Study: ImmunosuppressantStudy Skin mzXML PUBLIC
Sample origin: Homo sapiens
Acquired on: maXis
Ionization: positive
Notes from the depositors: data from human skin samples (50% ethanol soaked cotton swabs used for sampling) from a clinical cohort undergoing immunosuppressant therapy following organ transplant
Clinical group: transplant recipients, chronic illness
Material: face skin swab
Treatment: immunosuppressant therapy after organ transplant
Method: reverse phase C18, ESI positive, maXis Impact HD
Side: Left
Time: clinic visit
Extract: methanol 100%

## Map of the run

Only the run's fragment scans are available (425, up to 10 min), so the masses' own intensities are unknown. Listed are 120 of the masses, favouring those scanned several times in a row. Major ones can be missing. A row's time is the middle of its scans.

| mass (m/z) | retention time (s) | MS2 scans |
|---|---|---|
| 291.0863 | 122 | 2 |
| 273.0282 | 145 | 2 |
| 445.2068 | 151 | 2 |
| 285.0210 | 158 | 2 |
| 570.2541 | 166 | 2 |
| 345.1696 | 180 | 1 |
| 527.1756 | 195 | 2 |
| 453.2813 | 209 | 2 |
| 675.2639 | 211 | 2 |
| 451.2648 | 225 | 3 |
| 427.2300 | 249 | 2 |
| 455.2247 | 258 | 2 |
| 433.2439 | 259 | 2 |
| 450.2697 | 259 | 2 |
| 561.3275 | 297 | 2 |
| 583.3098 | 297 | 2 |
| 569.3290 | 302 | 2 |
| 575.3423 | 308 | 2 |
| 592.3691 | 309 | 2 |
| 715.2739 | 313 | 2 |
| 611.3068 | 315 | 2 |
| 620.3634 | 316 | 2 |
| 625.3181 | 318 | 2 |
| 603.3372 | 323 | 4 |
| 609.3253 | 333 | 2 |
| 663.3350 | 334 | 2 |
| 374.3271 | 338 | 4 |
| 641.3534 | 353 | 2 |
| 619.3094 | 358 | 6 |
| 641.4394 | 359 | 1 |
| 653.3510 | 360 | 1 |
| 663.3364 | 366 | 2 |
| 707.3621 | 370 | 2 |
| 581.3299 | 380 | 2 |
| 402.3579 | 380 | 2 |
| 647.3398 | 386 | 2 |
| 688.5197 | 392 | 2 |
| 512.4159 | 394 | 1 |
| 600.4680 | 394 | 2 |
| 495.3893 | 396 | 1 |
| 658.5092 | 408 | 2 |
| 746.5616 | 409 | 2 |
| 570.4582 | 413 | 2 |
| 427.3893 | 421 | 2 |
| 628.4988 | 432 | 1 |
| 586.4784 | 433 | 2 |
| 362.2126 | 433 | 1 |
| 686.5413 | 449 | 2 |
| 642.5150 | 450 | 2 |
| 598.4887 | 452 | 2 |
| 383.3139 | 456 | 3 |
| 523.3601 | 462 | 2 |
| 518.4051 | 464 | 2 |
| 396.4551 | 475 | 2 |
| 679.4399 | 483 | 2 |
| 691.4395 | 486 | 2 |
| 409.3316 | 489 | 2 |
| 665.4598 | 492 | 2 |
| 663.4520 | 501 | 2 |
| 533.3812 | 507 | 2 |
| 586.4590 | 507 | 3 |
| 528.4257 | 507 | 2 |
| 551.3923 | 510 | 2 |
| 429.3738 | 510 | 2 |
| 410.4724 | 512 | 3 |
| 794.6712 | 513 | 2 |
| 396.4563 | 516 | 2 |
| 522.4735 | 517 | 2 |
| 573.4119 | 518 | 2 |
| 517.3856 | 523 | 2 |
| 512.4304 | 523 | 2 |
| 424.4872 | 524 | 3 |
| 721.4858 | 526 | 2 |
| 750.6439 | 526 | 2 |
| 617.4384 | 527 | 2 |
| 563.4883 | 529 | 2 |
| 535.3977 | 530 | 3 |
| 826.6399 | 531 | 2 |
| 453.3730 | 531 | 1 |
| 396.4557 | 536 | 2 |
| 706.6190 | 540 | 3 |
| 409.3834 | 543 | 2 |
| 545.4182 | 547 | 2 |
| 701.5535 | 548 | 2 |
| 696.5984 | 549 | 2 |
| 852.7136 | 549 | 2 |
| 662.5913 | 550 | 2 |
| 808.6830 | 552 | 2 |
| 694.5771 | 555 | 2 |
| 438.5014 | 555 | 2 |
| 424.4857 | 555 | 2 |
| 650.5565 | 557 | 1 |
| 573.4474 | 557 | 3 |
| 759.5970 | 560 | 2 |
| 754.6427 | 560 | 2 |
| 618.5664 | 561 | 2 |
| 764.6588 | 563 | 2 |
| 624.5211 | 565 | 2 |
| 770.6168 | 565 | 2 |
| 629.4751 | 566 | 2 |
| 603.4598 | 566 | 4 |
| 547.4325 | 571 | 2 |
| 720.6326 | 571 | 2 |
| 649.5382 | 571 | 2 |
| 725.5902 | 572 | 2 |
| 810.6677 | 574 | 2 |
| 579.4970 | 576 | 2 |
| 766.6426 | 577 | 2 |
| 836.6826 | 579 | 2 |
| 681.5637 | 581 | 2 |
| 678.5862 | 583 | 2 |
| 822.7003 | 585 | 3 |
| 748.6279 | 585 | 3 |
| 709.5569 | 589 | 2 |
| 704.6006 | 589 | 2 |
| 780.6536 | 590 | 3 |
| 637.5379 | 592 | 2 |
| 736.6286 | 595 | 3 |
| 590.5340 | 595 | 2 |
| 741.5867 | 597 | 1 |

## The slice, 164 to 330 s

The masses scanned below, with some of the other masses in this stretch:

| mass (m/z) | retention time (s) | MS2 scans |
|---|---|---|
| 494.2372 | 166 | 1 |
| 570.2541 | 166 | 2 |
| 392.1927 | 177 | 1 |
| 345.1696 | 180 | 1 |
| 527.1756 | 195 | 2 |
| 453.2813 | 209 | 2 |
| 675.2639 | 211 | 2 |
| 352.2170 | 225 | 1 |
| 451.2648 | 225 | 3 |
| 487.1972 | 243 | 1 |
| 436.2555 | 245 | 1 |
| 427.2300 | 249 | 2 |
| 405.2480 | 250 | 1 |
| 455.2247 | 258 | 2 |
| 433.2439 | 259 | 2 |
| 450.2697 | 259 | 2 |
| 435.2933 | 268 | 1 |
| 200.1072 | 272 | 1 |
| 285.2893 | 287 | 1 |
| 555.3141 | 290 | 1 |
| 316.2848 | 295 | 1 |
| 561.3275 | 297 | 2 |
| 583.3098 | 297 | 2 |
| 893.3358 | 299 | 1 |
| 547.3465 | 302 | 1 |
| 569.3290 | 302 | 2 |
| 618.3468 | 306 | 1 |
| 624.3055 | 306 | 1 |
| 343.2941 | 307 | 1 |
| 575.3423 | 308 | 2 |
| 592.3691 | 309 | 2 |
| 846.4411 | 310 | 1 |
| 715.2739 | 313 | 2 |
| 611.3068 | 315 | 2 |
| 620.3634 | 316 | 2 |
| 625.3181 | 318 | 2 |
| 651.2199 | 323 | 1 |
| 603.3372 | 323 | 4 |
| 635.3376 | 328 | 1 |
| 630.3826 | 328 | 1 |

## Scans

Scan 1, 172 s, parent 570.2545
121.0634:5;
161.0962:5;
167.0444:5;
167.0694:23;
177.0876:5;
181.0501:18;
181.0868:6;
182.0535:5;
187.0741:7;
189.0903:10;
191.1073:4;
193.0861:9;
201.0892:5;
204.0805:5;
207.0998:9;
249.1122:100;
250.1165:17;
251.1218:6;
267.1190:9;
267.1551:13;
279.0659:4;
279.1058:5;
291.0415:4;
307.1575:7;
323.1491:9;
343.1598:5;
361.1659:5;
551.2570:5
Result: [M+NH4]+ of C27H36O12; a weak lead is Lyoniside, COc1cc(C2c3c(cc(OC)c(O)c3OC)CC(CO)C2COC2OCC(O)C(O)C2O)cc(OC)c1O or something close to it.
Structure candidates for C27H36O12 [M+NH4]+, most likely first: 22% Lyoniside, COc1cc(C2c3c(cc(OC)c(O)c3OC)CC(CO)C2COC2OCC(O)C(O)C2O)cc(OC)c1O; 5% COc1cc(C2OC(c3cc(OC)c(O)c(OC)c3)C(COC3OCC(O)C(O)C3O)C2C)cc(OC)c1O (in silico); 4% COc1cc(C2c3c(cc(OC)c(OC4OCC(O)C(O)C4O)c3OC)CC(CO)C2CO)cc(OC)c1O; 69% something else
Fragment ions: 161.0962: C11H13O+; 167.0694: C9H11O3+; 181.0501: C9H9O4+; 181.0868: C10H13O3+; 189.0903: C12H13O2+; 191.1073: C12H15O2+; 193.0861: C11H13O3+; 204.0805: C15H10N+; 249.1122: C14H17O4+; 279.0659: C17H11O4+; 279.1058: C11H19O8+; 323.1491: C17H23O6+; 343.1598: C13H27O10+; 361.1659: C20H25O6+

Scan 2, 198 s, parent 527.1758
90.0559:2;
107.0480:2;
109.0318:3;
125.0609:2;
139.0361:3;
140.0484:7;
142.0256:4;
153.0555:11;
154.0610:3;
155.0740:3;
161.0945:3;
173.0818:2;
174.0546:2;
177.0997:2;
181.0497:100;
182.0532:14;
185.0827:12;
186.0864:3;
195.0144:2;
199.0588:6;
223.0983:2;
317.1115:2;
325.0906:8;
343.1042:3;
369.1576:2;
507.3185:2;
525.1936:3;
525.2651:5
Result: [M+H]+ of C24H30O13; a weak lead is COc1cc(C(=O)OCC2OC(Oc3cc(OC)c(OC)c(OC)c3)C(O)C(O)C2O)cc(OC)c1O or something close to it. A better scan would help confirm this.
Structure candidates for C24H30O13 [M+H]+, most likely first: 21% COc1cc(C(=O)OCC2OC(Oc3cc(OC)c(OC)c(OC)c3)C(O)C(O)C2O)cc(OC)c1O; 5% COc1cc(OC)c(OC2OC(COC(=O)c3cc(OC)c(O)c(OC)c3)C(O)C(O)C2O)c(OC)c1 (in silico); 5% COc1cc(C(=O)OCC2OC(Oc3c(OC)cc(CO)cc3OC)C(O)C(O)C2O)cc(OC)c1O (in silico); 69% something else
Fragment ions: 153.0555: C8H9O3+; 181.0497: C9H9O4+; 325.0906: C15H17O8+

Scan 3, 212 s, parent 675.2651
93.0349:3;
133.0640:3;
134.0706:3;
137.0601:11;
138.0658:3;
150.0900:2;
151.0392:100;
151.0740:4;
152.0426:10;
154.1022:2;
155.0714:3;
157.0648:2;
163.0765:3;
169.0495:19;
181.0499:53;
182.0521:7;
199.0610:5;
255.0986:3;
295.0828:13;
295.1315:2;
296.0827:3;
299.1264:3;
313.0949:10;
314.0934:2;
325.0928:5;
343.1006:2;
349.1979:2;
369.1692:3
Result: [M+H]+ of C34H42O14; a weak lead is COc1cc(CC(CO)C(CO)Cc2ccc(OC3OC(COC(=O)c4ccc(O)c(OC)c4)C(O)C(O)C3O)c(OC)c2)ccc1O or something close to it. Class: Lignan glycosides.
Fragment ions: 137.0601: C8H9O2+; 151.0392: C8H7O3+; 169.0495: C8H9O4+; 181.0499: C9H9O4+; 199.0610: C9H11O5+; 295.0828: C14H15O7+; 325.0928: C15H17O8+

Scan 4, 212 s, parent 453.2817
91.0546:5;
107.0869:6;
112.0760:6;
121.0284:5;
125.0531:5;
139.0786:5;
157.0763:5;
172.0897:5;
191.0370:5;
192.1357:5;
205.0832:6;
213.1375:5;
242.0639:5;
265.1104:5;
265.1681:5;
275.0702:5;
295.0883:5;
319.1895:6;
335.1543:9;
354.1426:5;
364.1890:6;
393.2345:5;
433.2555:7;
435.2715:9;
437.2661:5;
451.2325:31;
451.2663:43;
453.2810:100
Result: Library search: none. Formula: undetermined. Mass differences fit H2O to 435.2715. Low-mass fragments fit 157.0763 C10H9N2+, 112.0760 C6H10NO+, 91.0546 C7H7+.

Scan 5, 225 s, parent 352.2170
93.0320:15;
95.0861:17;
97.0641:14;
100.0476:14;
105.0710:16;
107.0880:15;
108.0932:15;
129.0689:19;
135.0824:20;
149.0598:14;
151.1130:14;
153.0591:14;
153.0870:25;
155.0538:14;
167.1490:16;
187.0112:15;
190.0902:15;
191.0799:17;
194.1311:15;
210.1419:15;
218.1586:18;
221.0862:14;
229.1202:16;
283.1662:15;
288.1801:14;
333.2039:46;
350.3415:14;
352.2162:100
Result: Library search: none. Formula: undetermined. Low-mass fragments fit 95.0861 C7H11+.

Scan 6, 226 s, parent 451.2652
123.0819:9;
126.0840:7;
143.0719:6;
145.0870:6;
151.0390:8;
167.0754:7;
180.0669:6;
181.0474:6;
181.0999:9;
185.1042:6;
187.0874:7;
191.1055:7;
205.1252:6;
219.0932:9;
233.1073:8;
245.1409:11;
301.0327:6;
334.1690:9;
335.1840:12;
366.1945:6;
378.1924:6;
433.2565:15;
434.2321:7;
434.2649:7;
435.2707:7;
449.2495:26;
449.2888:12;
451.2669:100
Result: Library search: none. Formula: undetermined. Mass differences fit H2O to 433.2565. Low-mass fragments fit 145.0870 C7H13O3+.

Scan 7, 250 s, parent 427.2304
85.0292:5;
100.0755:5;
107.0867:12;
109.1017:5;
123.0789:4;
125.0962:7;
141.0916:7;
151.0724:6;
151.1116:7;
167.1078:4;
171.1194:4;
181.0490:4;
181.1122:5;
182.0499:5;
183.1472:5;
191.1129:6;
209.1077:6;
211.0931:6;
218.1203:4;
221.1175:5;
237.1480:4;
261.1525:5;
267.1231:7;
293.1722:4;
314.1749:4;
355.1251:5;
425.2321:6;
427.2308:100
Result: Tentative composition C20H36NaO8+. Another ion of the same compound would help confirm this.

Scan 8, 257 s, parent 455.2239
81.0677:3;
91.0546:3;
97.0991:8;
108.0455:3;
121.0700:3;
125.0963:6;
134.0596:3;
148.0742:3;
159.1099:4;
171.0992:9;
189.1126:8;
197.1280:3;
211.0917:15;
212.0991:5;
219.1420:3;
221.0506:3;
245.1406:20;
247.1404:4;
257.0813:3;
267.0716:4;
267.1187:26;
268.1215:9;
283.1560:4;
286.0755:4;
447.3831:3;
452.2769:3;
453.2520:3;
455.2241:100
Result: Tentative composition C21H36NaO9+. A better scan would help confirm this.

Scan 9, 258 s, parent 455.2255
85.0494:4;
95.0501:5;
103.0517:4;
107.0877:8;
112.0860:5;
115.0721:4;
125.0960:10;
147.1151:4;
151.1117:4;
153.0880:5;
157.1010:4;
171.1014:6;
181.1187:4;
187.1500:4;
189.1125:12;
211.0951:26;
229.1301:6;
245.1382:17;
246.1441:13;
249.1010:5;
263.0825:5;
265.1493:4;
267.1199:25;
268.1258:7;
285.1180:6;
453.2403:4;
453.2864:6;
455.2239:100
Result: Tentative composition C21H36NaO9+. A better scan would help confirm this.
Fragment ions: 95.0501: C6H7O+; 125.0960: C8H13O+; 151.1117: C10H15O+; 153.0880: C7H14NaO2+; 157.1010: C12H13+; 171.1014: C9H15O3+; 189.1125: C9H17O4+; 211.0951: C9H16NaO4+; 245.1382: C12H21O5+; 267.1199: C12H20NaO5+ (C9H16O4 lost); 285.1180: C10H21O9+ (C11H15Na lost); 455.2239: precursor

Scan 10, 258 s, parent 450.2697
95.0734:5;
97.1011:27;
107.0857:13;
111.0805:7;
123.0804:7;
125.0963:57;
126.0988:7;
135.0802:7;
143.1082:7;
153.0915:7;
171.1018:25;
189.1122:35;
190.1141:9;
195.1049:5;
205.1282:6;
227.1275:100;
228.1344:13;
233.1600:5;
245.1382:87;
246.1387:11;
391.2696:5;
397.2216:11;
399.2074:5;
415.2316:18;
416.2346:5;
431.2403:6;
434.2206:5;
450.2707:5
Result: Tentative composition C21H40NO9+.
Fragment ions: 97.1011: C7H13+; 107.0857: C8H11+; 111.0805: C7H11O+; 123.0804: C8H11O+; 125.0963: C8H13O+; 135.0802: C9H11O+; 153.0915: C9H13O2+; 171.1018: C9H15O3+; 189.1122: C9H17O4+; 227.1275: C12H19O4+; 245.1382: C12H21O5+; 391.2696: C20H39O7+ (CHNO2 lost); 397.2216: C21H33O7+ (2 H2O + NH3 lost); 415.2316: C21H35O8+ (H2O + NH3 lost); 450.2707: precursor

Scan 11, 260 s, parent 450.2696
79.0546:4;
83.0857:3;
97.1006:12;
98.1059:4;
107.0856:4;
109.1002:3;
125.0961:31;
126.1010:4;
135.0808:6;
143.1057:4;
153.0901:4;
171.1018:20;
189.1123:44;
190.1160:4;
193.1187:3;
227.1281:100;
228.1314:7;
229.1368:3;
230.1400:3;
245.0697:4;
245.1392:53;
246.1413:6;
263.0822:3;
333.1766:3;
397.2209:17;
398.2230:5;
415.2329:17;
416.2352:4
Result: Tentative composition C21H40NO9+.
Fragment ions: 97.1006: C7H13+; 125.0961: C8H13O+; 135.0808: C9H11O+; 143.1057: C8H15O2+; 171.1018: C9H15O3+; 189.1123: C9H17O4+; 227.1281: C12H19O4+; 245.1392: C12H21O5+; 397.2209: C21H33O7+ (2 H2O + NH3 lost); 415.2329: C21H35O8+ (H2O + NH3 lost)

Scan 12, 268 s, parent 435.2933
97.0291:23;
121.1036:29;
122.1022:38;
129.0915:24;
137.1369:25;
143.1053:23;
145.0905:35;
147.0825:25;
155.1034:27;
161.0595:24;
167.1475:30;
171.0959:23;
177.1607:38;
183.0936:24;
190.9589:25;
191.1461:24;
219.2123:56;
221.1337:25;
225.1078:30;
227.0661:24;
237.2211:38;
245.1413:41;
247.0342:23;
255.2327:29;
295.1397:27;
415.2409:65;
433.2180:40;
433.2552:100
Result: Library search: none. Formula: undetermined. Low-mass fragments fit 129.0915 C7H13O2+, 97.0291 C5H5O2+.

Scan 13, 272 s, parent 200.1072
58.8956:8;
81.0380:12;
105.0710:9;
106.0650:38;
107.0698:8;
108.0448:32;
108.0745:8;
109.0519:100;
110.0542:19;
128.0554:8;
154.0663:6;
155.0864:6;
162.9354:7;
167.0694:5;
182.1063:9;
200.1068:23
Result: Ion C13H14NO+, likely [M+H]+ of C13H13NO; structure open. Class: Benzene and substituted derivatives. A better scan would help confirm this.
Fragment ions: 106.0650: C7H8N+ (C6H6O lost); 108.0448: C6H6NO+ (C7H8 lost); 109.0519: C6H7NO+•; 155.0864: C12H11+ (CH3NO lost); 200.1068: precursor

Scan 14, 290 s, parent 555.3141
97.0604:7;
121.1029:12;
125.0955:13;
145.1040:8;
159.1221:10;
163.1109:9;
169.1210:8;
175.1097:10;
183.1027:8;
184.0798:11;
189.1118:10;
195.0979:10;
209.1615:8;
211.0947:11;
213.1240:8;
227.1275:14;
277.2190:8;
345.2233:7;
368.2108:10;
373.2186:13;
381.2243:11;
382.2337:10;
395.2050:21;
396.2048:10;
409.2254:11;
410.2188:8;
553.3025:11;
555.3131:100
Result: Tentative composition C27H48NaO10+. Another ion of the same compound would help confirm this.

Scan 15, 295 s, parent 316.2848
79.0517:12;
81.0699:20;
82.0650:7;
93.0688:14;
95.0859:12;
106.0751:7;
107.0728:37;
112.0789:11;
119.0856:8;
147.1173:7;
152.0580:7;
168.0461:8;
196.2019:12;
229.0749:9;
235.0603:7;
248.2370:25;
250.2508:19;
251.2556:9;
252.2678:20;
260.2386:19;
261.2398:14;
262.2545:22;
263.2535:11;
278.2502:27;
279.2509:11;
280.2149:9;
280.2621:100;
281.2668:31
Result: Ion formula C18H38NO3+; adduct and structure open.
Fragment ions: 81.0699: C6H9+; 82.0650: C5H8N+; 95.0859: C7H11+; 107.0728: C7H9N+•; 119.0856: C9H11+; 147.1173: C11H15+; 248.2370: C17H30N+; 252.2678: C17H34N+ (CH2O2 + H2O lost); 262.2545: C18H32N+ (3 H2O lost); 280.2621: C18H34NO+ (2 H2O lost)

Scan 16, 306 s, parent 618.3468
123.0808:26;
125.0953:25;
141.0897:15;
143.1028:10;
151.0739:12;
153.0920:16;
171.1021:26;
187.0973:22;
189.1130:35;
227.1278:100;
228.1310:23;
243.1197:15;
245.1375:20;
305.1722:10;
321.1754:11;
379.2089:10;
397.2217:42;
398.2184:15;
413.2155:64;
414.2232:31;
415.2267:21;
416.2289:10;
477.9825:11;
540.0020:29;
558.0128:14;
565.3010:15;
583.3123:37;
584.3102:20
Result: Ion C30H52NO12+, likely [M+NH4]+ of C30H48O12; structure open.
Fragment ions: 123.0808: C8H11O+; 125.0953: C8H13O+; 153.0920: C9H13O2+; 171.1021: C9H15O3+; 187.0973: C9H15O4+; 189.1130: C9H17O4+; 227.1278: C12H19O4+; 245.1375: C12H21O5+; 397.2217: C21H33O7+; 398.2184: C20H32NO7+; 413.2155: C21H33O8+; 414.2232: C21H34O8+•; 565.3010: C30H45O10+ (2 H2O + NH3 lost); 583.3123: C30H47O11+ (H2O + NH3 lost); 584.3102: C29H46NO11+

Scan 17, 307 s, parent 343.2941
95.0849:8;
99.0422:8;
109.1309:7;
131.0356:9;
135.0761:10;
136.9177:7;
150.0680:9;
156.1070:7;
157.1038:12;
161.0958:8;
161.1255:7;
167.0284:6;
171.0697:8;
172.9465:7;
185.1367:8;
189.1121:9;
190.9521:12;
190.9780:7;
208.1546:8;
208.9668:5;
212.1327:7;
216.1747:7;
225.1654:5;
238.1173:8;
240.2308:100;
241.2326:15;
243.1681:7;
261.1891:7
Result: Tentative composition C19H39N2O3+. Class: Carboxylic acids and derivatives.
Fragment ions: 95.0849: C7H11+; 135.0761: C4H11N2O3+; 161.0958: C11H13O+; 240.2308: C15H30NO+ (C4H9NO2 lost)

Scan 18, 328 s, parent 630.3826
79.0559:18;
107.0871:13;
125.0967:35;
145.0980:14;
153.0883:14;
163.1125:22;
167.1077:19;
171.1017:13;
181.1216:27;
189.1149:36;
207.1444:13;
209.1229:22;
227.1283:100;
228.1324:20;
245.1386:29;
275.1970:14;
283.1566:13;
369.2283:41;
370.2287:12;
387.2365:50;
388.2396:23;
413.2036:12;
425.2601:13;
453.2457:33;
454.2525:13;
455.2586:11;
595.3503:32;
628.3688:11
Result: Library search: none. Formula: undetermined. Low-mass fragments fit 167.1077 C10H15O2+, 163.1125 C11H15O+, 125.0967 C8H13O+.

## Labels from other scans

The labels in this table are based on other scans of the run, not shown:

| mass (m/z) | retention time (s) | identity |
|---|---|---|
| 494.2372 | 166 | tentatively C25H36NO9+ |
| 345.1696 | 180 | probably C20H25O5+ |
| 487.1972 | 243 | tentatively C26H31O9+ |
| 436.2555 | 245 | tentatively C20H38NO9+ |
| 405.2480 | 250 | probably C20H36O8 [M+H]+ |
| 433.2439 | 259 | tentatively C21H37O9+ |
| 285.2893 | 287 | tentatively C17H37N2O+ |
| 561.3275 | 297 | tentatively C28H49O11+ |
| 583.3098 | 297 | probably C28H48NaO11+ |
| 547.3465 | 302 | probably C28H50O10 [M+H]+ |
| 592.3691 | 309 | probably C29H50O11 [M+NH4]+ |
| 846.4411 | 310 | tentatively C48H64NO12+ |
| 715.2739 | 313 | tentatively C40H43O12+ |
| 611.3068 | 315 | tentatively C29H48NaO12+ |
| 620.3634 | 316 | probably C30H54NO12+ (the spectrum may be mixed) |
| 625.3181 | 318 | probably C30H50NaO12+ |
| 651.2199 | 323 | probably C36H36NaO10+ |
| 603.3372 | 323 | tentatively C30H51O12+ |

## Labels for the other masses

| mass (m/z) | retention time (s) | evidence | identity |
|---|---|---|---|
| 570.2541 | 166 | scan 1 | tentatively Lyoniside or an isomer, C27H36O12 [M+NH4]+ |
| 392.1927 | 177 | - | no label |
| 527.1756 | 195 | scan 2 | tentatively COc1cc(C(=O)OCC2OC(Oc3cc(OC)c(OC)c(OC)c3)C(O)C(O)C2O)cc(OC)c1O or an isomer, C24H30O13 [M+H]+ |
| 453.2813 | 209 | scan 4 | no label |
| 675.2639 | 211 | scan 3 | tentatively COc1cc(CC(CO)C(CO)Cc2ccc(OC3OC(COC(=O)c4ccc(O)c(OC)c4)C(O)C(O)C3O)c(OC)c2)ccc1O or an isomer, C34H42O14 [M+H]+ |
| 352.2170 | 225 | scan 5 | no label |
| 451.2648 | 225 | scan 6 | no label |
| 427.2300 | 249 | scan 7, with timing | probably [M+Na]+ of the molecule that gives 405.2480 (C20H36O8) |
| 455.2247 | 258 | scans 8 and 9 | tentatively C21H36NaO9+ |
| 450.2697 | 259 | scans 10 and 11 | tentatively C21H40NO9+ |
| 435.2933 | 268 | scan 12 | no label |
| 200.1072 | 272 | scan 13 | probably C13H13NO [M+H]+ |
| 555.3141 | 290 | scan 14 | tentatively C27H48NaO10+ |
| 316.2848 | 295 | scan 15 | C18H38NO3+ |
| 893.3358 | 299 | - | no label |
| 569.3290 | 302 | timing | probably [M+Na]+ of the molecule that gives 547.3465 (C28H50O10) |
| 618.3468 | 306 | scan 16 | probably C30H48O12 [M+NH4]+ |
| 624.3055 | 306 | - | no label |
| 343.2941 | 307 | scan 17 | tentatively C19H39N2O3+ |
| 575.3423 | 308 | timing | probably [M+H]+ of the molecule that gives 592.3691 (C29H50O11) |
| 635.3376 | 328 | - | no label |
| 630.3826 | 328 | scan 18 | no label |

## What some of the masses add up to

- At 250 s, 2 masses probably come from one molecule, C20H36O8: 405.2480 [M+H]+ and 427.2300 [M+Na]+.
- At 302 s, 2 masses probably come from one molecule, C28H50O10: 547.3465 [M+H]+ and 569.3290 [M+Na]+.
- At 309 s, 2 masses probably come from one molecule, C29H50O11: 592.3691 [M+NH4]+ and 575.3423 [M+H]+.